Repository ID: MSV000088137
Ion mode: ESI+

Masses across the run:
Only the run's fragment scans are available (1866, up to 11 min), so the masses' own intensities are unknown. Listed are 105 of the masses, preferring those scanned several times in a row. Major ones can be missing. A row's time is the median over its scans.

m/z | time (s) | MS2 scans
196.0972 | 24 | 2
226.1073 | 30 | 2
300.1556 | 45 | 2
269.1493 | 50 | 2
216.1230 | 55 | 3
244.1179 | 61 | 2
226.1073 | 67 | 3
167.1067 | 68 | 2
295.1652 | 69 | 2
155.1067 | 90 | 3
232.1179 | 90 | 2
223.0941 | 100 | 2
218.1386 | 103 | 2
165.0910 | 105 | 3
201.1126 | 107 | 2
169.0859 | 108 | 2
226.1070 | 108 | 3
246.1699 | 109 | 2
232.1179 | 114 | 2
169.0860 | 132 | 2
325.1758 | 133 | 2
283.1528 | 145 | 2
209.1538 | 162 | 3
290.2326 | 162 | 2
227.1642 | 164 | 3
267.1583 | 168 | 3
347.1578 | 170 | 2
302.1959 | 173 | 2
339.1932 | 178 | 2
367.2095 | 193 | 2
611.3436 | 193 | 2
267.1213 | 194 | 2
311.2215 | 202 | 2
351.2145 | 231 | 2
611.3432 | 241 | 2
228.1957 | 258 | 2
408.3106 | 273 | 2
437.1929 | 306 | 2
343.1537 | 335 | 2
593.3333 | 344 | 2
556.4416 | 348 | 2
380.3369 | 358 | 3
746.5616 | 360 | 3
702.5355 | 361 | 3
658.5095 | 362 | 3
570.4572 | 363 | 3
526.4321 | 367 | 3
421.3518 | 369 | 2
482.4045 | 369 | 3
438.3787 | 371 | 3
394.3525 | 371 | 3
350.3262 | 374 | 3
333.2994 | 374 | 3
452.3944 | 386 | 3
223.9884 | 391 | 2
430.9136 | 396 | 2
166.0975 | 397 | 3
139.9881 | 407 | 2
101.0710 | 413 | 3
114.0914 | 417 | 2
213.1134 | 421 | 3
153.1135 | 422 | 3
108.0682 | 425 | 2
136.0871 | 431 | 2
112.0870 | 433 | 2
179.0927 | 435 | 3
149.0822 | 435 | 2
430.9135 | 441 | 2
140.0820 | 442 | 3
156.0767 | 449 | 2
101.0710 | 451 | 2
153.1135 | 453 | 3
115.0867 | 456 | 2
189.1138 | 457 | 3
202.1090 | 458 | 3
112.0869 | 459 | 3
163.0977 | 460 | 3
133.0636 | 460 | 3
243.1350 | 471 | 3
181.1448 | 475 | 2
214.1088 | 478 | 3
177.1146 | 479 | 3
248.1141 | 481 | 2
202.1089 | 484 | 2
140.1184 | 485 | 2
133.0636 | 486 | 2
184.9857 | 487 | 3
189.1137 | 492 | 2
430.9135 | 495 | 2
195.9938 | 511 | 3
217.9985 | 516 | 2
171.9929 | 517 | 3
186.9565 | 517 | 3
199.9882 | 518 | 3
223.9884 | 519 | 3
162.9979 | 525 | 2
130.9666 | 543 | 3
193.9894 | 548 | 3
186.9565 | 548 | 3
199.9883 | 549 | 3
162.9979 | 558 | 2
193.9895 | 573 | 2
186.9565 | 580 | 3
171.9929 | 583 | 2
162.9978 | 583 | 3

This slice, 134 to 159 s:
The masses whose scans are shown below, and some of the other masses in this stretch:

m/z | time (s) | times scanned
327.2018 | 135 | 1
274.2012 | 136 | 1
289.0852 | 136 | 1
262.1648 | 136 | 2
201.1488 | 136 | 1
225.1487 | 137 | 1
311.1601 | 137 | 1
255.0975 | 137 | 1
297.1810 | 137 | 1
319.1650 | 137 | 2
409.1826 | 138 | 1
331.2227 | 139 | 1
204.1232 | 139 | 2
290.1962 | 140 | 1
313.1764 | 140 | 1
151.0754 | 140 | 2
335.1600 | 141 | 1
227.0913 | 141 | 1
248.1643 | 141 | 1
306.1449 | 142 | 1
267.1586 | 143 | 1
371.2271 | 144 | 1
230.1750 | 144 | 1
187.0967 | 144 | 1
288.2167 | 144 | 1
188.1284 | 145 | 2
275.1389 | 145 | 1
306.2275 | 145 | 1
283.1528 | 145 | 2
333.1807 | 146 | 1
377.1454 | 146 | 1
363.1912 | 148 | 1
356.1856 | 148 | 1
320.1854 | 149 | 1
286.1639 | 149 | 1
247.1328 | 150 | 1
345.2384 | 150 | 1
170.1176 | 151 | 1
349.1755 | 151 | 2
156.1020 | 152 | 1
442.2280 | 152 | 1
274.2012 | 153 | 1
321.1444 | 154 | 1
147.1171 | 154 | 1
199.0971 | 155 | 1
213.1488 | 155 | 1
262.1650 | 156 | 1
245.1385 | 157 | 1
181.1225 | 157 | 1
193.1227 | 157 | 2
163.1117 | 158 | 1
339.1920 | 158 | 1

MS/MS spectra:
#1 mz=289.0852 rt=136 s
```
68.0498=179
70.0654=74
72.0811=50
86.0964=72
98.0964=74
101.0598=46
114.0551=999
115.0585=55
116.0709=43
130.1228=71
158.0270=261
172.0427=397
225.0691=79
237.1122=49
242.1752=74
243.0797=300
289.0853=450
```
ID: Composition C11H17N2O5S+; not identified further. Estimated probability 0.99.
Peaks: 289.0853 precursor; 243.0797 C10H15N2O3S+ loss of CH2O2; 225.0691 C10H13N2O2S+ loss of CH2O2 + H2O; 172.0427 C7H10NO2S+ loss of C4H7NO3; 158.0270 C6H8NO2S+ loss of C5H9NO3; 116.0709 C5H10NO2+ loss of C6H7NO3S; 114.0551 C5H8NO2+ loss of C6H9NO3S; 101.0598 C5H9O2+ loss of C6H8N2O3S; 98.0964 C6H12N+ loss of C5H5NO5S; 86.0964 C5H12N+; 72.0811 C4H10N+; 70.0654 C4H8N+; 68.0498 C4H6N+

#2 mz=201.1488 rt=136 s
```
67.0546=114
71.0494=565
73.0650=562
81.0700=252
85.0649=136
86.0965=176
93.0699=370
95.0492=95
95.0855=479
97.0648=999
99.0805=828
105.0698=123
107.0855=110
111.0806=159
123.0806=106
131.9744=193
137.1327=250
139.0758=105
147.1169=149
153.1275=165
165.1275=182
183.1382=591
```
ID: Level 4: C11H21O3+.
Peaks: 183.1382 C11H19O2+ loss of H2O; 165.1275 C11H17O+ loss of 2 H2O; 153.1275 C10H17O+ loss of CH4O2; 147.1169 C11H15+ loss of 3 H2O; 139.0758 C8H11O2+; 137.1327 C10H17+ loss of CH2O2 + H2O; 123.0806 C8H11O+; 111.0806 C7H11O+ loss of C4H10O2; 107.0855 C8H11+; 105.0698 C8H9+; 99.0805 C6H11O+ loss of C5H10O2; 97.0648 C6H9O+ loss of C5H12O2; 95.0855 C7H11+ loss of C4H10O3; 95.0492 C6H7O+; 93.0699 C7H9+; 85.0649 C5H9O+ loss of C6H12O2; 81.0700 C6H9+ loss of C5H12O3; 73.0650 C4H9O+ loss of C7H12O2; 71.0494 C4H7O+ loss of C7H14O2; 67.0546 C5H7+ loss of C6H14O3

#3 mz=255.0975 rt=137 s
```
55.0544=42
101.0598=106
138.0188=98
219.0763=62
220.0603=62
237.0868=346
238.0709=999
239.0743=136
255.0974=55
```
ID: Composition C11H15N2O5+; not identified further. Estimated probability 1.00.
Peaks: 255.0974 precursor; 238.0709 C11H12NO5+ loss of NH3; 237.0868 C11H13N2O4+ loss of H2O; 220.0603 C11H10NO4+ loss of H2O + NH3; 219.0763 C11H11N2O3+ loss of 2 H2O; 138.0188 C6H4NO3+ loss of C5H11NO2; 101.0598 C5H9O2+ loss of C6H6N2O3; 55.0544 C4H7+

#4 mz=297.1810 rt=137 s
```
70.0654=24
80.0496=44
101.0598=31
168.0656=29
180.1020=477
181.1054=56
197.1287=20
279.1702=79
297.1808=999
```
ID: Best ion formula, uncertain: C15H25N2O4+. This ion alone may not settle the call. Estimated probability 0.74.
Peaks: 297.1808 precursor; 279.1702 C15H23N2O3+ loss of H2O; 197.1287 C10H17N2O2+ loss of C5H8O2; 180.1020 C10H14NO2+ loss of C5H11NO2; 168.0656 C8H10NO3+ loss of C7H15NO; 101.0598 C5H9O2+ loss of C10H16N2O2; 80.0496 C5H6N+; 70.0654 C4H8N+

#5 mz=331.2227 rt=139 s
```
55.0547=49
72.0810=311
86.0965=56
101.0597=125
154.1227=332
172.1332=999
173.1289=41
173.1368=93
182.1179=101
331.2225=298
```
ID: Likely formula C16H30N2O5 ([M+H]+, ion C16H31N2O5+). Estimated probability 0.95. Class: Carboxylic acids and derivatives.
Peaks: 331.2225 precursor; 182.1179 C10H16NO2+ loss of C6H15NO3; 173.1289 C8H17N2O2+ loss of C8H14O3; 172.1332 C9H18NO2+ loss of C7H13NO3; 154.1227 C9H16NO+ loss of C7H15NO4; 101.0597 C5H9O2+; 86.0965 C5H12N+; 72.0810 C4H10N+; 55.0547 C4H7+

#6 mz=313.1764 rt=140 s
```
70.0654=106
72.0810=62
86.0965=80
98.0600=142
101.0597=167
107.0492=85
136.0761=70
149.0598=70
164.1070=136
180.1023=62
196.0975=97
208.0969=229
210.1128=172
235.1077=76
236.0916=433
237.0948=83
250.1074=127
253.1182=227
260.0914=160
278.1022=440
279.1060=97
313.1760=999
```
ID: Best ion formula, uncertain: C15H25N2O5+. This ion alone may not settle the call. Estimated probability 0.74.
Peaks: 313.1760 precursor; 253.1182 C12H17N2O4+ loss of C3H8O; 250.1074 C13H16NO4+; 236.0916 C12H14NO4+; 235.1077 C12H15N2O3+; 210.1128 C11H16NO3+ loss of C4H9NO2; 208.0969 C11H14NO3+ loss of C4H11NO2; 196.0975 C10H14NO3+ loss of C5H11NO2; 180.1023 C10H14NO2+ loss of C5H11NO3; 164.1070 C10H14NO+ loss of C5H11NO4; 149.0598 C9H9O2+ loss of C6H16N2O3; 136.0761 C8H10NO+ loss of C7H15NO4; 107.0492 C7H7O+; 101.0597 C5H9O2+; 98.0600 C5H8NO+; 86.0965 C5H12N+; 72.0810 C4H10N+; 70.0654 C4H8N+

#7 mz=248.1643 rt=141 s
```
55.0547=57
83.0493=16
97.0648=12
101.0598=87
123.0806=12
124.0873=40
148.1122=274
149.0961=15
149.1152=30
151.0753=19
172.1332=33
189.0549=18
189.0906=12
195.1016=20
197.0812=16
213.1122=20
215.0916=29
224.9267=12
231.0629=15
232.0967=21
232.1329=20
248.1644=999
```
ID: Composition C15H22NO2+; not identified further. Estimated probability 0.98.
Peaks: 248.1644 precursor; 232.1329 C14H18NO2+ loss of CH4; 189.0906 C12H13O2+ loss of C3H9N; 172.1332 C9H18NO2+ loss of C6H4; 151.0753 C9H11O2+ loss of C6H11N; 149.0961 C10H13O+ loss of C5H9NO; 148.1122 C10H14N+ loss of C5H8O2; 123.0806 C8H11O+ loss of C7H11NO; 101.0598 C5H9O2+ loss of C10H13N; 97.0648 C6H9O+ loss of C9H13NO; 83.0493 C5H7O+ loss of C10H15NO; 55.0547 C4H7+ loss of C11H15NO2

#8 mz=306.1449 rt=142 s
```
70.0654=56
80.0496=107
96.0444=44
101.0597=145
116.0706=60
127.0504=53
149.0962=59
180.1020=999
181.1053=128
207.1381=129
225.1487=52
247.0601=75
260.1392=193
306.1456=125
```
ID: Best ion formula, uncertain: C15H20N3O4+. Estimated probability 0.59.
Peaks: 306.1456 precursor; 260.1392 C14H18N3O2+ loss of CH2O2; 207.1381 C13H19O2+ loss of C2HN3O2; 180.1020 C10H14NO2+ loss of C5H6N2O2; 149.0962 C10H13O+ loss of C5H7N3O3; 127.0504 C5H7N2O2+ loss of C10H13NO2; 116.0706 C5H10NO2+ loss of C10H10N2O2; 101.0597 C5H9O2+; 96.0444 C5H6NO+; 80.0496 C5H6N+; 70.0654 C4H8N+
Ranked candidates for C15H19N3O4 [M+H]+: Cc1cn(C2CC(Cn3cccc3)C(CO)O2)c(=O)[nH]c1=O (in silico): 0.12; none of these: 0.88

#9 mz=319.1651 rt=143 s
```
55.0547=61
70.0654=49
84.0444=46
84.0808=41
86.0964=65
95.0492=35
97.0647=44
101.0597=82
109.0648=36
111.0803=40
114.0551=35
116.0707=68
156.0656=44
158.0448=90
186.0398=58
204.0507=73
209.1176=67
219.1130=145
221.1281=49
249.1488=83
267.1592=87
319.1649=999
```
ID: Likely formula C17H22N2O4 ([M+H]+, ion C17H23N2O4+). Estimated probability 0.73.
Peaks: 319.1649 precursor; 249.1488 C15H21O3+ loss of C2H2N2O; 221.1281 C12H17N2O2+ loss of C5H6O2; 219.1130 C12H15N2O2+ loss of C5H8O2; 209.1176 C12H17O3+ loss of C5H6N2O; 158.0448 C6H8NO4+ loss of C11H15N; 156.0656 C7H10NO3+ loss of C10H13NO; 116.0707 C5H10NO2+; 114.0551 C5H8NO2+; 111.0803 C7H11O+; 109.0648 C7H9O+; 101.0597 C5H9O2+; 97.0647 C6H9O+; 95.0492 C6H7O+; 86.0964 C5H12N+; 84.0808 C5H10N+; 84.0444 C4H6NO+; 70.0654 C4H8N+; 55.0547 C4H7+

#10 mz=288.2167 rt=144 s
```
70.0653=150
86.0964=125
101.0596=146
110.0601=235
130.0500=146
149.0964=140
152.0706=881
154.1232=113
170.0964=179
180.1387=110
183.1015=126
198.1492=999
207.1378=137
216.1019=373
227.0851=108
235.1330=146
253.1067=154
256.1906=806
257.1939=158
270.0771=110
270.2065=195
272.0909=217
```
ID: Composition C15H30NO4+; not identified further. Estimated probability 0.98.
Peaks: 270.2065 C15H28NO3+ loss of H2O; 256.1906 C14H26NO3+ loss of CH4O; 207.1378 C13H19O2+; 198.1492 C11H20NO2+ loss of C4H10O2; 154.1232 C9H16NO+ loss of C6H14O3; 152.0706 C8H10NO2+; 149.0964 C10H13O+; 130.0500 C5H8NO3+ loss of C10H22O; 110.0601 C6H8NO+; 101.0596 C5H9O2+ loss of C10H21NO2; 86.0964 C5H12N+; 70.0653 C4H8N+

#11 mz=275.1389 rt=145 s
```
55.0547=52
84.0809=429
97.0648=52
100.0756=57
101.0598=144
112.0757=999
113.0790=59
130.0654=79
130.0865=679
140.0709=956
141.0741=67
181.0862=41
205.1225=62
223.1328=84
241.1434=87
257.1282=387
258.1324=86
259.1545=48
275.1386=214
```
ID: Likely formula C15H18N2O3 ([M+H]+, ion C15H19N2O3+). Estimated probability 0.93.
Peaks: 275.1386 precursor; 257.1282 C15H17N2O2+ loss of H2O; 205.1225 C13H17O2+ loss of C2H2N2O; 181.0862 C10H13O3+ loss of C5H6N2; 140.0709 C7H10NO2+ loss of C8H9NO; 130.0865 C6H12NO2+ loss of C9H7NO; 130.0654 C9H8N+ loss of C6H11NO3; 112.0757 C6H10NO+ loss of C9H9NO2; 101.0598 C5H9O2+ loss of C10H10N2O; 100.0756 C5H10NO+ loss of C10H9NO2; 97.0648 C6H9O+ loss of C9H10N2O2; 84.0809 C5H10N+ loss of C10H9NO3; 55.0547 C4H7+
Ranked candidates for C15H18N2O3 [M+H]+: O=C(O)CCCCNCC(=O)c1c[nH]c2ccccc12 (in silico): 0.10; none of these: 0.90

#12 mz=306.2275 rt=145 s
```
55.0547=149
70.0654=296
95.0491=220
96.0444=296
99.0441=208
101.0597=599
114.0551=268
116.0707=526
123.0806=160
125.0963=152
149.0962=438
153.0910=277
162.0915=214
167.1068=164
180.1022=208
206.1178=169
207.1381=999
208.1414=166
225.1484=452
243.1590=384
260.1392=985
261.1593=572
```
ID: Composition C15H32NO5+; not identified further. This ion alone may not settle the call. Estimated probability 0.96.
Peaks: 243.1590 C13H23O4+; 225.1484 C13H21O3+; 207.1381 C13H19O2+; 167.1068 C10H15O2+; 162.0915 C10H12NO+; 153.0910 C9H13O2+; 149.0962 C10H13O+; 125.0963 C8H13O+; 123.0806 C8H11O+; 116.0707 C5H10NO2+ loss of C10H22O3; 114.0551 C5H8NO2+; 101.0597 C5H9O2+; 99.0441 C5H7O2+; 96.0444 C5H6NO+; 95.0491 C6H7O+; 70.0654 C4H8N+; 55.0547 C4H7+

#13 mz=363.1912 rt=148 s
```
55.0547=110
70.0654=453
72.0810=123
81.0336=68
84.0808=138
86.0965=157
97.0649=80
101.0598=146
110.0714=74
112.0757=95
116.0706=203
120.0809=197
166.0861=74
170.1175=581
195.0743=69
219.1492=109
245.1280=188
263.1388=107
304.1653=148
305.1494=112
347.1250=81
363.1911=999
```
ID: Likely formula C19H26N2O5 ([M+H]+, ion C19H27N2O5+). Estimated probability 0.81.
Peaks: 363.1911 precursor; 305.1494 C16H21N2O4+ loss of C3H6O; 263.1388 C14H19N2O3+ loss of C5H8O2; 245.1280 C14H17N2O2+ loss of C5H10O3; 219.1492 C13H19N2O+ loss of C6H8O4; 170.1175 C9H16NO2+ loss of C10H11NO3; 166.0861 C9H12NO2+ loss of C10H15NO3; 120.0809 C8H10N+; 116.0706 C5H10NO2+; 112.0757 C6H10NO+; 101.0598 C5H9O2+; 97.0649 C6H9O+; 86.0965 C5H12N+; 84.0808 C5H10N+; 81.0336 C5H5O+; 72.0810 C4H10N+; 70.0654 C4H8N+; 55.0547 C4H7+
Ranked candidates for C19H26N2O5 [M+H]+: CC(C)(C)OC(=O)NC(Cc1ccccc1)C(=O)N1CCCC1C(=O)O: 0.31; CCC(O)CC(=O)N1CCCC1C(=O)NC(Cc1ccccc1)C(=O)O (in silico): 0.07; CC(C)(C)OC(=O)N1CCCC1C(=O)NC(Cc1ccccc1)C(=O)O: 0.06; none of these: 0.56

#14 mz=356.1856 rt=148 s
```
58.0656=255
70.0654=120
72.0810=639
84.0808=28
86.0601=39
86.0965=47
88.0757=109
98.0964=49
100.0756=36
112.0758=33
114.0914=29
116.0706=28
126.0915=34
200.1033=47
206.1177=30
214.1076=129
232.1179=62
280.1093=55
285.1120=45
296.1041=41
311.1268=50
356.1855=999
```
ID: Composition C21H26NO4+; not identified further. Estimated probability 0.97.
Peaks: 356.1855 precursor; 285.1120 C17H17O4+ loss of C4H9N; 214.1076 C10H16NO4+ loss of C11H10; 206.1177 C12H16NO2+ loss of C9H10O2; 126.0915 C7H12NO+; 116.0706 C5H10NO2+; 114.0914 C6H12NO+; 112.0758 C6H10NO+; 100.0756 C5H10NO+; 98.0964 C6H12N+; 88.0757 C4H10NO+; 86.0965 C5H12N+; 86.0601 C4H8NO+; 84.0808 C5H10N+; 72.0810 C4H10N+; 70.0654 C4H8N+; 58.0656 C3H8N+

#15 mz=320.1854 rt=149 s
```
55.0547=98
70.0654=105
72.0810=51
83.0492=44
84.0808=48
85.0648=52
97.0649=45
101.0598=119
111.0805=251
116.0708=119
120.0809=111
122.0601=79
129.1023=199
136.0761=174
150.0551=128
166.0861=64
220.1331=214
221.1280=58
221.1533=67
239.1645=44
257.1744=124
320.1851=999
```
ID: Likely formula C18H25NO4 ([M+H]+, ion C18H26NO4+). Estimated probability 0.82.
Peaks: 320.1851 precursor; 239.1645 C14H23O3+ loss of C4H3NO; 221.1533 C14H21O2+ loss of C4H5NO2; 220.1331 C13H18NO2+ loss of C5H8O2; 166.0861 C9H12NO2+ loss of C9H14O2; 150.0551 C8H8NO2+ loss of C10H18O2; 136.0761 C8H10NO+ loss of C10H16O3; 122.0601 C7H8NO+ loss of C11H18O3; 120.0809 C8H10N+; 116.0708 C5H10NO2+; 111.0805 C7H11O+; 101.0598 C5H9O2+; 97.0649 C6H9O+; 85.0648 C5H9O+; 84.0808 C5H10N+; 83.0492 C5H7O+; 72.0810 C4H10N+; 70.0654 C4H8N+; 55.0547 C4H7+

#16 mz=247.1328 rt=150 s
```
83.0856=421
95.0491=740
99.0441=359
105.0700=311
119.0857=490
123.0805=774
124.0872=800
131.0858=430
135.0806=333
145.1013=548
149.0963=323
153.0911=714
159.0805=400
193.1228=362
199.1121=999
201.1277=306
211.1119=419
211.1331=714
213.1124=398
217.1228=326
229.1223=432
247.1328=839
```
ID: Composition C15H19O3+; not identified further. Estimated probability 0.99.
Peaks: 247.1328 precursor; 229.1223 C15H17O2+ loss of H2O; 217.1228 C14H17O2+ loss of CH2O; 211.1119 C15H15O+ loss of 2 H2O; 201.1277 C14H17O+ loss of CH2O2; 199.1121 C14H15O+ loss of CH4O2; 193.1228 C12H17O2+ loss of C3H2O; 159.0805 C11H11O+ loss of C4H8O2; 153.0911 C9H13O2+ loss of C6H6O; 149.0963 C10H13O+ loss of C5H6O2; 145.1013 C11H13+ loss of C4H6O3; 135.0806 C9H11O+ loss of C6H8O2; 131.0858 C10H11+ loss of C5H8O3; 123.0805 C8H11O+ loss of C7H8O2; 119.0857 C9H11+ loss of C6H8O3; 105.0700 C8H9+ loss of C7H10O3; 99.0441 C5H7O2+ loss of C10H12O; 95.0491 C6H7O+ loss of C9H12O2; 83.0856 C6H11+ loss of C9H8O3

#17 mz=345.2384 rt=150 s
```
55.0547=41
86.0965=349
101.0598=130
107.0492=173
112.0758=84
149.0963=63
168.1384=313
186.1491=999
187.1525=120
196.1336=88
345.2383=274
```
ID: Likely formula C17H32N2O5 ([M+H]+, ion C17H33N2O5+). Estimated probability 0.91. Class: Carboxylic acids and derivatives.
Peaks: 345.2383 precursor; 196.1336 C11H18NO2+ loss of C6H15NO3; 186.1491 C10H20NO2+ loss of C7H13NO3; 168.1384 C10H18NO+ loss of C7H15NO4; 149.0963 C10H13O+; 112.0758 C6H10NO+; 107.0492 C7H7O+; 101.0598 C5H9O2+; 86.0965 C5H12N+; 55.0547 C4H7+

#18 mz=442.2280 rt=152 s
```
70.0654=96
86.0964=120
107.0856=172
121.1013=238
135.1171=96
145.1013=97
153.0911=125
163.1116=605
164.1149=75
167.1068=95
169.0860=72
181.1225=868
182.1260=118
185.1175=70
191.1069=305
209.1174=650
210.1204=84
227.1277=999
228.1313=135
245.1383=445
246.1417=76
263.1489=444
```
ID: Likely formula C18H32O11 ([M+NH4]+, ion C18H36NO11+). Estimated probability 0.99.
Peaks: 263.1489 C12H23O6+ loss of C6H13NO5; 245.1383 C12H21O5+ loss of C6H15NO6; 227.1277 C12H19O4+; 209.1174 C12H17O3+; 191.1069 C12H15O2+; 185.1175 C10H17O3+; 181.1225 C11H17O2+; 169.0860 C9H13O3+; 167.1068 C10H15O2+; 163.1116 C11H15O+; 153.0911 C9H13O2+; 145.1013 C11H13+; 135.1171 C10H15+; 121.1013 C9H13+; 107.0856 C8H11+

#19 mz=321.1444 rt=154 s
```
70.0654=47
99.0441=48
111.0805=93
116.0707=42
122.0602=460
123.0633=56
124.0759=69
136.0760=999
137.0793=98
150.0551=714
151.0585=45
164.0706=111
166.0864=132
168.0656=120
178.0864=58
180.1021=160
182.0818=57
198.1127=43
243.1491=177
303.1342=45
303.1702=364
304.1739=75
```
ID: Best ion formula, uncertain: C16H21N2O5+. Estimated probability 0.67.
Peaks: 303.1342 C16H19N2O4+ loss of H2O; 243.1491 C15H19N2O+ loss of CH2O4; 198.1127 C10H16NO3+ loss of C6H5NO2; 182.0818 C9H12NO3+ loss of C7H9NO2; 180.1021 C10H14NO2+ loss of C6H7NO3; 178.0864 C10H12NO2+ loss of C6H9NO3; 168.0656 C8H10NO3+ loss of C8H11NO2; 166.0864 C9H12NO2+ loss of C7H9NO3; 164.0706 C9H10NO2+ loss of C7H11NO3; 150.0551 C8H8NO2+ loss of C8H13NO3; 136.0760 C8H10NO+ loss of C8H11NO4; 124.0759 C7H10NO+ loss of C9H11NO4; 122.0602 C7H8NO+ loss of C9H13NO4; 116.0707 C5H10NO2+; 111.0805 C7H11O+; 99.0441 C5H7O2+; 70.0654 C4H8N+

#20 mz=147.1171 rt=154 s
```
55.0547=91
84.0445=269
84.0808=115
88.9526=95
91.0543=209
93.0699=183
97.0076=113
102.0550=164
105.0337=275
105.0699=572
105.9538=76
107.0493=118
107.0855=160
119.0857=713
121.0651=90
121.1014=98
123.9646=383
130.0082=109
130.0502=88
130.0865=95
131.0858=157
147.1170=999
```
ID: Losses from the precursor: C2H4 to 119.0857, C3H6 to 105.0699, C4H8 to 91.0543. Small ions: 131.0858 C10H11+, 121.1014 C9H13+, 119.0857 C9H11+, 107.0855 C8H11+, 105.0699 C8H9+, 93.0699 C7H9+, 91.0543 C7H7+, 55.0547 C4H7+.

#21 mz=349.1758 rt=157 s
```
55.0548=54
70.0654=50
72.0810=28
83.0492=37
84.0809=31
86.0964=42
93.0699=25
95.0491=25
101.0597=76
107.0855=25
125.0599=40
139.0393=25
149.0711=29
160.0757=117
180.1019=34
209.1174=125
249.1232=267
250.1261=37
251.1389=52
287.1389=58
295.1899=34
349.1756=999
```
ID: Best ion formula, uncertain: C18H25N2O5+. Estimated probability 0.81.
Peaks: 349.1756 precursor; 287.1389 C16H19N2O3+ loss of C2H6O2; 251.1389 C13H19N2O3+ loss of C5H6O2; 249.1232 C13H17N2O3+ loss of C5H8O2; 209.1174 C12H17O3+ loss of C6H8N2O2; 180.1019 C10H14NO2+ loss of C8H11NO3; 160.0757 C10H10NO+ loss of C8H15NO4; 149.0711 C8H9N2O+; 139.0393 C7H7O3+; 125.0599 C7H9O2+; 107.0855 C8H11+; 101.0597 C5H9O2+; 95.0491 C6H7O+; 93.0699 C7H9+; 86.0964 C5H12N+; 84.0809 C5H10N+; 83.0492 C5H7O+; 72.0810 C4H10N+; 70.0654 C4H8N+; 55.0548 C4H7+

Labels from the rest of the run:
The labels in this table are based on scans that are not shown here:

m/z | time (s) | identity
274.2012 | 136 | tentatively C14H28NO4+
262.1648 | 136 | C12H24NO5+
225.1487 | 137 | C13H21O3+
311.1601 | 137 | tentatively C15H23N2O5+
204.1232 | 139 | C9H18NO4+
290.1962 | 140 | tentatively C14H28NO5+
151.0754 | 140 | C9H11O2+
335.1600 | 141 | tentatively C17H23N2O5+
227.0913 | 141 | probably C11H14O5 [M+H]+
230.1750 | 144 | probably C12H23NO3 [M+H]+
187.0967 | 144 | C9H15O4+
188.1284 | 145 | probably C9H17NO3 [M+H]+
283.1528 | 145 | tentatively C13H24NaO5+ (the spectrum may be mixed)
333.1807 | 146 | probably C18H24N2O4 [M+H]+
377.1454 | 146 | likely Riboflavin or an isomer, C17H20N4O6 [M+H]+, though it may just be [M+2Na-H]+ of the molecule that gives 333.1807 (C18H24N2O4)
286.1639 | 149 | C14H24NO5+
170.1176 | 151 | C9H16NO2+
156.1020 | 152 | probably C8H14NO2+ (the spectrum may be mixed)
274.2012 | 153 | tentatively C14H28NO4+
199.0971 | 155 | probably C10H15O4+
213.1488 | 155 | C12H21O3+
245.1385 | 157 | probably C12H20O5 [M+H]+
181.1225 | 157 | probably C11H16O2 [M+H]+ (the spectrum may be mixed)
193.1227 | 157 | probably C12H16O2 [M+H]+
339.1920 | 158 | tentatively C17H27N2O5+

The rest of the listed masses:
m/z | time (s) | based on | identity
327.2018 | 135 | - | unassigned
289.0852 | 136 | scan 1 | C11H17N2O5S+
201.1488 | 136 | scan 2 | C11H21O3+
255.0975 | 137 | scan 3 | C11H15N2O5+
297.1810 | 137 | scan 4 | tentatively C15H25N2O4+
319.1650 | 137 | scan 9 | probably C17H22N2O4 [M+H]+
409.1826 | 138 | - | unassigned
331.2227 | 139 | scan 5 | probably C16H30N2O5 [M+H]+
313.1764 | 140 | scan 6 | tentatively C15H25N2O5+
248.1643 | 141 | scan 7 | C15H22NO2+
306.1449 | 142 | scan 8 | tentatively C15H20N3O4+
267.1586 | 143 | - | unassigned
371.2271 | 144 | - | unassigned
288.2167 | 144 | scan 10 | C15H30NO4+
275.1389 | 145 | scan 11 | probably C15H18N2O3 [M+H]+
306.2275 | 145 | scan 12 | probably C15H32NO5+
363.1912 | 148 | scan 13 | probably C19H26N2O5 [M+H]+
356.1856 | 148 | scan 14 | C21H26NO4+
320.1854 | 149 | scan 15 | probably C18H25NO4 [M+H]+
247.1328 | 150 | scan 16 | C15H19O3+
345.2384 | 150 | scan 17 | probably C17H32N2O5 [M+H]+
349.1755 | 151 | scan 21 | tentatively C18H25N2O5+
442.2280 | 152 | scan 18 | probably C18H32O11 [M+NH4]+
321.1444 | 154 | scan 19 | tentatively C16H21N2O5+
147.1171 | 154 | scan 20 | unassigned
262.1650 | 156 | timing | probably [M+NH4]+ of the molecule that gives 245.1385 (C12H20O5)
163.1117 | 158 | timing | probably [M+H-H2O]+ of the molecule that gives 181.1225 (C11H16O2)

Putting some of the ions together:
- At 157 s, 2 masses probably come from one molecule, C12H20O5: 245.1385 [M+H]+ and 262.1650 [M+NH4]+.
- At 157 s, 2 masses probably come from one molecule, C11H16O2: 181.1225 [M+H]+ and 163.1117 [M+H-H2O]+.